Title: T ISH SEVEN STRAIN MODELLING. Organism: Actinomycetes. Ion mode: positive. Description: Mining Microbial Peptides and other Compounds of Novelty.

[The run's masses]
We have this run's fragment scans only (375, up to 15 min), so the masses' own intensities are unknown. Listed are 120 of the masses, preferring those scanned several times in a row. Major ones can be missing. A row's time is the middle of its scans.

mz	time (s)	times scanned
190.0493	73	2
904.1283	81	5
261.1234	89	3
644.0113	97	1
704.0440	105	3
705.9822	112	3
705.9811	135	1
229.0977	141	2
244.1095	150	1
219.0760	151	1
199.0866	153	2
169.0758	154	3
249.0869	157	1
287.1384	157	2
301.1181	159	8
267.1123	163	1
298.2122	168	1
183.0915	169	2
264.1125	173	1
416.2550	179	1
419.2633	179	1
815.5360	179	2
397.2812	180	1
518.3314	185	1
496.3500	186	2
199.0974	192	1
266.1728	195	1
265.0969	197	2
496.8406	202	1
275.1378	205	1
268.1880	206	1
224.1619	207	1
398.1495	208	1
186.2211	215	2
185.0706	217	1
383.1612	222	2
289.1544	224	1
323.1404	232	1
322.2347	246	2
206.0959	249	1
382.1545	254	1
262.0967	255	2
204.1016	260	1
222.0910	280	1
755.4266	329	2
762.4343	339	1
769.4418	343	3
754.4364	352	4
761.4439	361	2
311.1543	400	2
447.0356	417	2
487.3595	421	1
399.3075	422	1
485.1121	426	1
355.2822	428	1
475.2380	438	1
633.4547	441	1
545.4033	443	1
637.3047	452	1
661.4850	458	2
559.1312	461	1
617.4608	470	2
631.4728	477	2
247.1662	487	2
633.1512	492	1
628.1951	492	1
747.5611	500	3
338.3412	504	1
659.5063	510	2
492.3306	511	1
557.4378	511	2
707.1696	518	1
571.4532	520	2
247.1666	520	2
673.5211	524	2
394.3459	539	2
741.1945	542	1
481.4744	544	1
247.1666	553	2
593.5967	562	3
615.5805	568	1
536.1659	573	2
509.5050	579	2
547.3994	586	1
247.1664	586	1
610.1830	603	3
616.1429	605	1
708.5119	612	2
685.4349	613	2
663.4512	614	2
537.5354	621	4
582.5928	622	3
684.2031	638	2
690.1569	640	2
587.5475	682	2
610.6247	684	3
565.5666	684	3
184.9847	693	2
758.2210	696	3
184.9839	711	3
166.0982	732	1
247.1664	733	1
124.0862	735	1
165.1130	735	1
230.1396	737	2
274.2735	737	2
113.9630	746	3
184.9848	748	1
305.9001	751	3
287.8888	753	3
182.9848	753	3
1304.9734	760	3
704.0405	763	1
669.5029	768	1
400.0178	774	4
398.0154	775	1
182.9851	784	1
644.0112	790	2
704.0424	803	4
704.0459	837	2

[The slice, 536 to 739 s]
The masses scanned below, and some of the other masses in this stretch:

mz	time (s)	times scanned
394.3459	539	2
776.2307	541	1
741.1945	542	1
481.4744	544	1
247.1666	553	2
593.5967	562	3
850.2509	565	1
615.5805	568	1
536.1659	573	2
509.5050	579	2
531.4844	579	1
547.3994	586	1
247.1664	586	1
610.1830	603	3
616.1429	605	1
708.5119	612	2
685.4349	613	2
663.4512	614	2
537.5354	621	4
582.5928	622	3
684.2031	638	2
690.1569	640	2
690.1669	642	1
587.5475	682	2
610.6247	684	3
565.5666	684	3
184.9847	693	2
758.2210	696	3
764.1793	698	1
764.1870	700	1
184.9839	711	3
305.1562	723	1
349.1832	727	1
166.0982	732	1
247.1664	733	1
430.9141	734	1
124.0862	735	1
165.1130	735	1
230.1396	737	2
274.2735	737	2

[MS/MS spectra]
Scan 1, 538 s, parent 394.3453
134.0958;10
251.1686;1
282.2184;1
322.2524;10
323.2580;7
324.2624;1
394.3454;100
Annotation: [M+H]+ of C28H43N; best candidate, uncertain: DODPA, CC(C)(C)CC(C)(C)c1ccc(Nc2ccc(C(C)(C)CC(C)(C)C)cc2)cc1. Estimated probability 0.69.
Structure candidates for C28H43N [M+H]+, most likely first:
DODPA, CC(C)(C)CC(C)(C)c1ccc(Nc2ccc(C(C)(C)CC(C)(C)C)cc2)cc1 (0.69)
CCCCCC(C)(C)c1ccc(Nc2ccc(C(C)(C)CCCCC)cc2)cc1 (0.12)
CCC(C)(C)C(C)(C)c1ccc(Nc2ccc(C(C)(C)C(C)(C)CC)cc2)cc1 (0.04)
other (0.15)
Peaks:
m/z 134.0958 C9H12N+
m/z 322.2524 C23H32N+ (loss of C5H12)
m/z 394.3454 C28H44N+ (precursor)

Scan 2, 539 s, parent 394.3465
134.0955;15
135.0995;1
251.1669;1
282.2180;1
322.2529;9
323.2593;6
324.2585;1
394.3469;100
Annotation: Likely DODPA, CC(C)(C)CC(C)(C)c1ccc(Nc2ccc(C(C)(C)CC(C)(C)C)cc2)cc1 (C28H43N, [M+H]+). Estimated probability 0.71.
Structure candidates for C28H43N [M+H]+, most likely first:
DODPA, CC(C)(C)CC(C)(C)c1ccc(Nc2ccc(C(C)(C)CC(C)(C)C)cc2)cc1 (0.71)
CCCCCC(C)(C)c1ccc(Nc2ccc(C(C)(C)CCCCC)cc2)cc1 (0.12)
CCC(C)(C)C(C)(C)c1ccc(Nc2ccc(C(C)(C)C(C)(C)CC)cc2)cc1 (0.04)
other (0.13)
Peaks:
m/z 134.0955 C9H12N+
m/z 322.2529 C23H32N+ (loss of C5H12)
m/z 394.3469 C28H44N+ (precursor)

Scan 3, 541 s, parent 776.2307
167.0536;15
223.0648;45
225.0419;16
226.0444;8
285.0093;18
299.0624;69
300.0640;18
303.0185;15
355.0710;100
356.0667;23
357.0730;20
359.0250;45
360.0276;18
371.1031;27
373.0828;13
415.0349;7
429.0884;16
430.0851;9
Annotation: Likely siloxane background ion. Estimated probability 0.95.

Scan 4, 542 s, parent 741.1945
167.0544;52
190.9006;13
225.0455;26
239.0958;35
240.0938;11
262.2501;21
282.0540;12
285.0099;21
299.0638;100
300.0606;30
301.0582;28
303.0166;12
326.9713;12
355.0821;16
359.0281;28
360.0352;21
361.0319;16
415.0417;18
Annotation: Likely siloxane background ion. This scan alone may not settle the call. Estimated probability 0.93.

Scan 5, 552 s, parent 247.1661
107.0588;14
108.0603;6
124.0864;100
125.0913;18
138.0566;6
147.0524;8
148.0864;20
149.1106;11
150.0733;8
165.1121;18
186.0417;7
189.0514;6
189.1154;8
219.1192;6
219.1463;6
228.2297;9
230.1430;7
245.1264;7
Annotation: The ion at 124.0864 would be the monomer if this is a proton-bound dimer.

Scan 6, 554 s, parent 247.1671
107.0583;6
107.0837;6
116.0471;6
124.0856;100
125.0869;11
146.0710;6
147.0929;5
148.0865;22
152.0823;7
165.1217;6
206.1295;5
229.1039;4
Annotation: Best ion formula, uncertain: C12H19N6+. The call may need more than this one scan. Estimated probability 0.74.
Peaks:
m/z 124.0856 C6H10N3+
m/z 146.0710 C8H8N3+
m/z 148.0865 C8H10N3+ (loss of C4H9N3)

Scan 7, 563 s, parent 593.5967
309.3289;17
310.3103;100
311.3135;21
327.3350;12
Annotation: Best ion formula, uncertain: C38H77N2O2+. The call may need more than this one scan. Estimated probability 0.71.
Structure candidates for C38H76N2O2 [M+H]+, most likely first:
CCCCCCCCCCCCCCCCCC(=O)NCCNC(=O)CCCCCCCCCCCCCCCCC (0.41)
other (0.59)
Peaks:
m/z 310.3103 C20H40NO+
m/z 327.3350 C20H43N2O+

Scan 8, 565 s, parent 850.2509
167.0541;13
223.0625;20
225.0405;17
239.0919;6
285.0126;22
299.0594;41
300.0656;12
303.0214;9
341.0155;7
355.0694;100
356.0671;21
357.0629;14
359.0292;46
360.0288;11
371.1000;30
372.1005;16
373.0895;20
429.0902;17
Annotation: Likely siloxane background ion. Estimated probability 0.95.

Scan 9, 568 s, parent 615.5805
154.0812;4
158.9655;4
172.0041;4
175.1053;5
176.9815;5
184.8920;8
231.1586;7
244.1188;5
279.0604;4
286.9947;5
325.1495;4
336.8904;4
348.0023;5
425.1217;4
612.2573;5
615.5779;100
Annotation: Composition C38H76N2NaO2+; not identified further. Another ion of the same compound would help confirm this.

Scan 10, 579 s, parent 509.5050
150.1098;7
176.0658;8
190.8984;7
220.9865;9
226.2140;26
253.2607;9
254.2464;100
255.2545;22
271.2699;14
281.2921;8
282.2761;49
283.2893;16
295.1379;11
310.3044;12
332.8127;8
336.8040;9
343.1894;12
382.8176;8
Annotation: Ion C32H65N2O2+, likely [M+H]+ of C32H64N2O2; structure open. This scan alone may not settle the call. Estimated probability 0.88.
Structure candidates for C32H64N2O2 [M+H]+, most likely first:
N-[2-(tetradecanoylamino)ethyl]hexadecanamide, CCCCCCCCCCCCCCCC(=O)NCCNC(=O)CCCCCCCCCCCCC (0.45)
other (0.55)
Peaks:
m/z 254.2464 C16H32NO+
m/z 281.2921 C18H37N2+
m/z 282.2761 C18H36NO+

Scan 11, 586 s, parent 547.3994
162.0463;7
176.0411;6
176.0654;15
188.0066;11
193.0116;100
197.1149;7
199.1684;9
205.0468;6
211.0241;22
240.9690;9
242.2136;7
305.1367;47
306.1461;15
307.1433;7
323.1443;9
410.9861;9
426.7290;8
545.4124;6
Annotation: Ion C33H55O6+, likely [M+H]+ of C33H54O6; structure open. Estimated probability 0.83.
Peaks:
m/z 193.0116 C9H5O5+
m/z 199.1684 C12H23O2+
m/z 211.0241 C9H7O6+
m/z 305.1367 C17H21O5+

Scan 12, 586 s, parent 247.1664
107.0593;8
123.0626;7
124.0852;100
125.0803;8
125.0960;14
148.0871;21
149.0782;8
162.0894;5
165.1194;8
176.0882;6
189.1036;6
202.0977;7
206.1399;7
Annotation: Composition C12H19N6+; not identified further. This scan alone may not settle the call. Some main peaks are unassigned, so the spectrum may be mixed.

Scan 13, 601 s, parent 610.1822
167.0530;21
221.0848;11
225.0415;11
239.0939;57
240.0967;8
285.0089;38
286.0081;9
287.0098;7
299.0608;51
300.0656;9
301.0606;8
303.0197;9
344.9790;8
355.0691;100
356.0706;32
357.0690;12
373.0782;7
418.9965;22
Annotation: Likely siloxane background ion. Estimated probability 0.95.

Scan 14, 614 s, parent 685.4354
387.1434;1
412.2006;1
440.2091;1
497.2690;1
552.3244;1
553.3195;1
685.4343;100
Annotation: Best ion formula, uncertain: C42H63NaO4P+. Another ion of the same compound would help confirm this.

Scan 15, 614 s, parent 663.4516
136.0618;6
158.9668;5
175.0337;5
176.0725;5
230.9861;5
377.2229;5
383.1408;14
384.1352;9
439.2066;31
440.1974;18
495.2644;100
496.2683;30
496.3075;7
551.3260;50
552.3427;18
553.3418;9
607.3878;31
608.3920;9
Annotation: Likely Tris(2,4-di-tert-butylphenyl)phosphate, CC(C)(C)c1ccc(OP(=O)(Oc2ccc(C(C)(C)C)cc2C(C)(C)C)Oc2ccc(C(C)(C)C)cc2C(C)(C)C)c(C(C)(C)C)c1 (C42H63O4P, [M+H]+). Estimated probability 0.80.
Structure candidates for C42H63O4P [M+H]+, most likely first:
Tris(2,4-di-tert-butylphenyl)phosphate, CC(C)(C)c1ccc(OP(=O)(Oc2ccc(C(C)(C)C)cc2C(C)(C)C)Oc2ccc(C(C)(C)C)cc2C(C)(C)C)c(C(C)(C)C)c1 (0.80)
other (0.20)
Peaks:
m/z 377.2229 C22H34O3P+
m/z 383.1408 C22H24O4P+
m/z 495.2644 C30H40O4P+
m/z 551.3260 C34H48O4P+
m/z 553.3418 C34H50O4P+
m/z 607.3878 C38H56O4P+ (loss of C4H8)

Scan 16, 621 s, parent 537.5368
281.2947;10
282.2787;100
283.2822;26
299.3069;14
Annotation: Tentatively N-[2-(hexadecanoylamino)ethyl]hexadecanamide, CCCCCCCCCCCCCCCC(=O)NCCNC(=O)CCCCCCCCCCCCCCC or a related isomer (C34H68N2O2, [M+H]+). Estimated probability 0.68.
Peaks:
m/z 281.2947 C18H37N2+
m/z 282.2787 C18H36NO+
m/z 299.3069 C18H39N2O+

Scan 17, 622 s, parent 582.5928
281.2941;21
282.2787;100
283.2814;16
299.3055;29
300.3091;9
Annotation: Ion C36H76N3O2+, likely [M+NH4]+ of C36H72N2O2; structure open. Estimated probability 0.70.
Structure candidates for C36H72N2O2 [M+NH4]+, most likely first:
N-[2-(hexadecanoylamino)ethyl]octadecanamide, CCCCCCCCCCCCCCCCCC(=O)NCCNC(=O)CCCCCCCCCCCCCCC (0.48)
other (0.52)
Peaks:
m/z 281.2941 C18H37N2+
m/z 282.2787 C18H36NO+
m/z 299.3055 C18H39N2O+

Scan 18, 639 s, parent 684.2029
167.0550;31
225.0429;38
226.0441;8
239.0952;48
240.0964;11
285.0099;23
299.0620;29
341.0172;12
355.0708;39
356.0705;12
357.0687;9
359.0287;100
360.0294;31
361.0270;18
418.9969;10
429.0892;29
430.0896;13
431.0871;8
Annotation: Likely siloxane background ion. Estimated probability 0.95.

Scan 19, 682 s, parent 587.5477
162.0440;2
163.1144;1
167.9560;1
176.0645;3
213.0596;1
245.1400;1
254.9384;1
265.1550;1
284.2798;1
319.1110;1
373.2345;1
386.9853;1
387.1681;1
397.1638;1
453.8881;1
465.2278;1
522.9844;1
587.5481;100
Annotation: Composition C36H72N2NaO2+; not identified further. Another ion of the same compound would help confirm this.

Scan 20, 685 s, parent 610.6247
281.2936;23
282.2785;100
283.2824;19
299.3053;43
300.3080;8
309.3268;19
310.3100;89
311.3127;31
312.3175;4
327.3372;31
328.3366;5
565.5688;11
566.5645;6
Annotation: Losses from the precursor: C2H7N to 565.5688. Tentative formulas, best first: C38H80N3O2+, score 0.51. If right, neutral C38H79N3O2, [M+H]+. If C38H80N3O2+: peaks explained: 566.5645 C35H72N3O2+, 565.5688 C36H73N2O2+, 327.3372 C20H43N2O+, 310.3100 C20H40NO+, 309.3268 C20H41N2+, 299.3053 C18H39N2O+, 282.2785 C18H36NO+, 281.2936 C18H37N2+.

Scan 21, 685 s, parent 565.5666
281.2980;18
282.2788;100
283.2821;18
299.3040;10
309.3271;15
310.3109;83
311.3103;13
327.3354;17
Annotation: Likely N-[2-(hexadecanoylamino)ethyl]octadecanamide, CCCCCCCCCCCCCCCCCC(=O)NCCNC(=O)CCCCCCCCCCCCCCC or a close isomer (C36H72N2O2, [M+H]+). Estimated probability 0.73.
Peaks:
m/z 282.2788 C18H36NO+
m/z 299.3040 C18H39N2O+
m/z 309.3271 C20H41N2+
m/z 310.3109 C20H40NO+
m/z 327.3354 C20H43N2O+

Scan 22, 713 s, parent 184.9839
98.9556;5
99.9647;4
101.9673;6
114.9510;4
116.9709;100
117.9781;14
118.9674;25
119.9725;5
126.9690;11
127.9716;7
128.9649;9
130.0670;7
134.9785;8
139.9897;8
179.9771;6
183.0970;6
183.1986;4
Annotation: Likely inorganic or metal-containing ion. Estimated probability 0.80.

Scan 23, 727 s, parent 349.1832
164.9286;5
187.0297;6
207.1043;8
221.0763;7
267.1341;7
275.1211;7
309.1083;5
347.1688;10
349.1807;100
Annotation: Ion C18H23F2N4O+, likely [M+H]+ of C18H22F2N4O; structure open. Estimated probability 0.74.
Peaks:
m/z 221.0763 C13H11F2O+
m/z 349.1807 C18H23F2N4O+ (precursor)

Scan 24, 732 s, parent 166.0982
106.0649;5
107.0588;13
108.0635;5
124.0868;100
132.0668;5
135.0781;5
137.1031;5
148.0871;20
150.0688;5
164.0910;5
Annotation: Best ion formula, uncertain: C8H12N3O+. Estimated probability 0.52.
Structure candidates for C8H11N3O [M+H]+, most likely first:
N-(4,6-dimethylpyrimidin-2-yl)acetamide, CC(=O)Nc1nc(C)cc(C)n1 (0.19)
other (0.81)
Peaks:
m/z 106.0649 C7H8N+ (loss of CH4N2O)
m/z 107.0588 C6H7N2+ (loss of C2H5NO)
m/z 124.0868 C6H10N3+ (loss of C2H2O)
m/z 148.0871 C8H10N3+ (loss of H2O)

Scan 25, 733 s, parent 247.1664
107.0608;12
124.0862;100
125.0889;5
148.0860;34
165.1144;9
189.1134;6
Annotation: Best ion formula, uncertain: C12H19N6+. Estimated probability 0.74.
Peaks:
m/z 107.0608 C6H7N2+
m/z 124.0862 C6H10N3+
m/z 148.0860 C8H10N3+ (loss of C4H9N3)
m/z 165.1144 C8H13N4+ (loss of C4H6N2)
m/z 189.1134 C10H13N4+ (loss of C2H6N2)

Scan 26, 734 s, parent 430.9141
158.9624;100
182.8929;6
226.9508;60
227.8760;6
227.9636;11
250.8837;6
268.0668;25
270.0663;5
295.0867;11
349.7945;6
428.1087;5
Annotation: Likely salt cluster ion. Estimated probability 0.91.

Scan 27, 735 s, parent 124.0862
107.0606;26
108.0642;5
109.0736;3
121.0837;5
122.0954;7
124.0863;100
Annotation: Composition C6H10N3+; not identified further. Possibly formed in the source. Estimated probability 0.99.
Peaks:
m/z 107.0606 C6H7N2+ (loss of NH3)
m/z 124.0863 C6H10N3+ (precursor)

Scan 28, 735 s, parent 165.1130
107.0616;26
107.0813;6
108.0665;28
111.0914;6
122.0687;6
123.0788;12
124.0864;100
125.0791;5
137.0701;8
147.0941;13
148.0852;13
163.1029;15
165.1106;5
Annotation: Composition C8H13N4+; not identified further. This scan alone may not settle the call. Estimated probability 0.93.
Peaks:
m/z 111.0914 C6H11N2+ (loss of C2H2N2)
m/z 124.0864 C6H10N3+ (loss of C2H3N)

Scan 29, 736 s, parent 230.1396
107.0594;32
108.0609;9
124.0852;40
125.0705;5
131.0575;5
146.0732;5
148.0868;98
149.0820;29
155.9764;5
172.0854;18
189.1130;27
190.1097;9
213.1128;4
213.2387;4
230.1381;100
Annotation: [M+H]+ of C12H15N5; best candidate, uncertain: Cc1cc(Nc2cc(C)nc(C)n2)nc(C)n1. Estimated probability 0.60. Likely class: Diazines.
Structure candidates for C12H15N5 [M+H]+, most likely first:
Cc1cc(Nc2cc(C)nc(C)n2)nc(C)n1 (0.60)
Cc1cc(C)nc(Nc2nc(C)cc(C)n2)n1 (0.05)
other (0.35)
Peaks:
m/z 107.0594 C6H7N2+
m/z 148.0868 C8H10N3+ (loss of C4H6N2)
m/z 149.0820 C7H9N4+ (loss of C5H7N)
m/z 172.0854 C10H10N3+ (loss of C2H6N2)
m/z 189.1130 C10H13N4+ (loss of C2H3N)
m/z 190.1097 C9H12N5+ (loss of C3H4)
m/z 213.1128 C12H13N4+ (loss of NH3)
m/z 230.1381 C12H16N5+ (precursor)

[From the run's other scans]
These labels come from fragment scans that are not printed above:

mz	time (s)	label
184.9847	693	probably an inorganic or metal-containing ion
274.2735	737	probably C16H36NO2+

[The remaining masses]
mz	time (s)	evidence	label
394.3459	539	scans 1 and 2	likely DODPA, C28H43N [M+H]+, usually a lab contaminant
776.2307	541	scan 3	probably a siloxane background ion
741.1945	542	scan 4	probably a siloxane background ion
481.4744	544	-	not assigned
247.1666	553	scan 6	tentatively C12H19N6+
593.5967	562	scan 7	tentatively C38H77N2O2+
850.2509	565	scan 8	probably a siloxane background ion
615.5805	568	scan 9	probably C38H76N2NaO2+
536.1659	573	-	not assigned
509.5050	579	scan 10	probably C32H64N2O2 [M+H]+
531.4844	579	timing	probably [M+Na]+ of the molecule that gives 509.5050 (C32H64N2O2)
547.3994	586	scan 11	probably C33H54O6 [M+H]+
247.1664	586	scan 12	probably C12H19N6+ (the spectrum may be mixed)
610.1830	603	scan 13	probably a siloxane background ion
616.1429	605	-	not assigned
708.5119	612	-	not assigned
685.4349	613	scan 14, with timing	probably [M+Na]+ of the molecule that gives 663.4512 (likely Tris(2,4-di-tert-butylphenyl)phosphate), usually a lab contaminant
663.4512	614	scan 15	likely Tris(2,4-di-tert-butylphenyl)phosphate, C42H63O4P [M+H]+, usually a lab contaminant
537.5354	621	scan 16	tentatively N-[2-(hexadecanoylamino)ethyl]hexadecanamide or an isomer, C34H68N2O2 [M+H]+, usually a lab contaminant
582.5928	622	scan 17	probably C36H72N2O2 [M+NH4]+
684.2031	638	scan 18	probably a siloxane background ion
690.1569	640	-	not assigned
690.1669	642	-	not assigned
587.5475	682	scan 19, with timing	probably [M+Na]+ of the molecule that gives 565.5666 (likely N-[2-(hexadecanoylamino)ethyl]octadecanamide or an isomer), usually a lab contaminant
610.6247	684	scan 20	not assigned
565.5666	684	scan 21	likely N-[2-(hexadecanoylamino)ethyl]octadecanamide or an isomer, C36H72N2O2 [M+H]+, usually a lab contaminant
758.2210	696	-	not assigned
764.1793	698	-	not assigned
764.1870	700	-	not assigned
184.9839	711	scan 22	probably an inorganic or metal-containing ion
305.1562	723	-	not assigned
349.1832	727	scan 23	probably C18H22F2N4O [M+H]+
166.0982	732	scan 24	tentatively C8H12N3O+
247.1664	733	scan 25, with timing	probably [M+NH4]+ of the molecule that gives 230.1396 (tentatively Cc1cc(Nc2cc(C)nc(C)n2)nc(C)n1)
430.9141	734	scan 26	probably a salt cluster ion
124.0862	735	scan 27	C6H10N3+
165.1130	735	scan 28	probably C8H13N4+
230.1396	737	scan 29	tentatively Cc1cc(Nc2cc(C)nc(C)n2)nc(C)n1, C12H15N5 [M+H]+

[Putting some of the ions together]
- At 579 s, 2 masses probably come from one molecule, C32H64N2O2: 509.5050 [M+H]+ and 531.4844 [M+Na]+.
- At 614 s, 2 masses probably come from one molecule, likely Tris(2,4-di-tert-butylphenyl)phosphate (C42H63O4P), usually a lab contaminant: 663.4512 [M+H]+ and 685.4349 [M+Na]+.
- At 684 s, 2 masses probably come from one molecule, likely N-[2-(hexadecanoylamino)ethyl]octadecanamide or an isomer (C36H72N2O2), usually a lab contaminant: 565.5666 [M+H]+ and 587.5475 [M+Na]+.
- At 737 s, 2 masses probably come from one molecule, tentatively Cc1cc(Nc2cc(C)nc(C)n2)nc(C)n1 (C12H15N5): 230.1396 [M+H]+ and 247.1664 [M+NH4]+.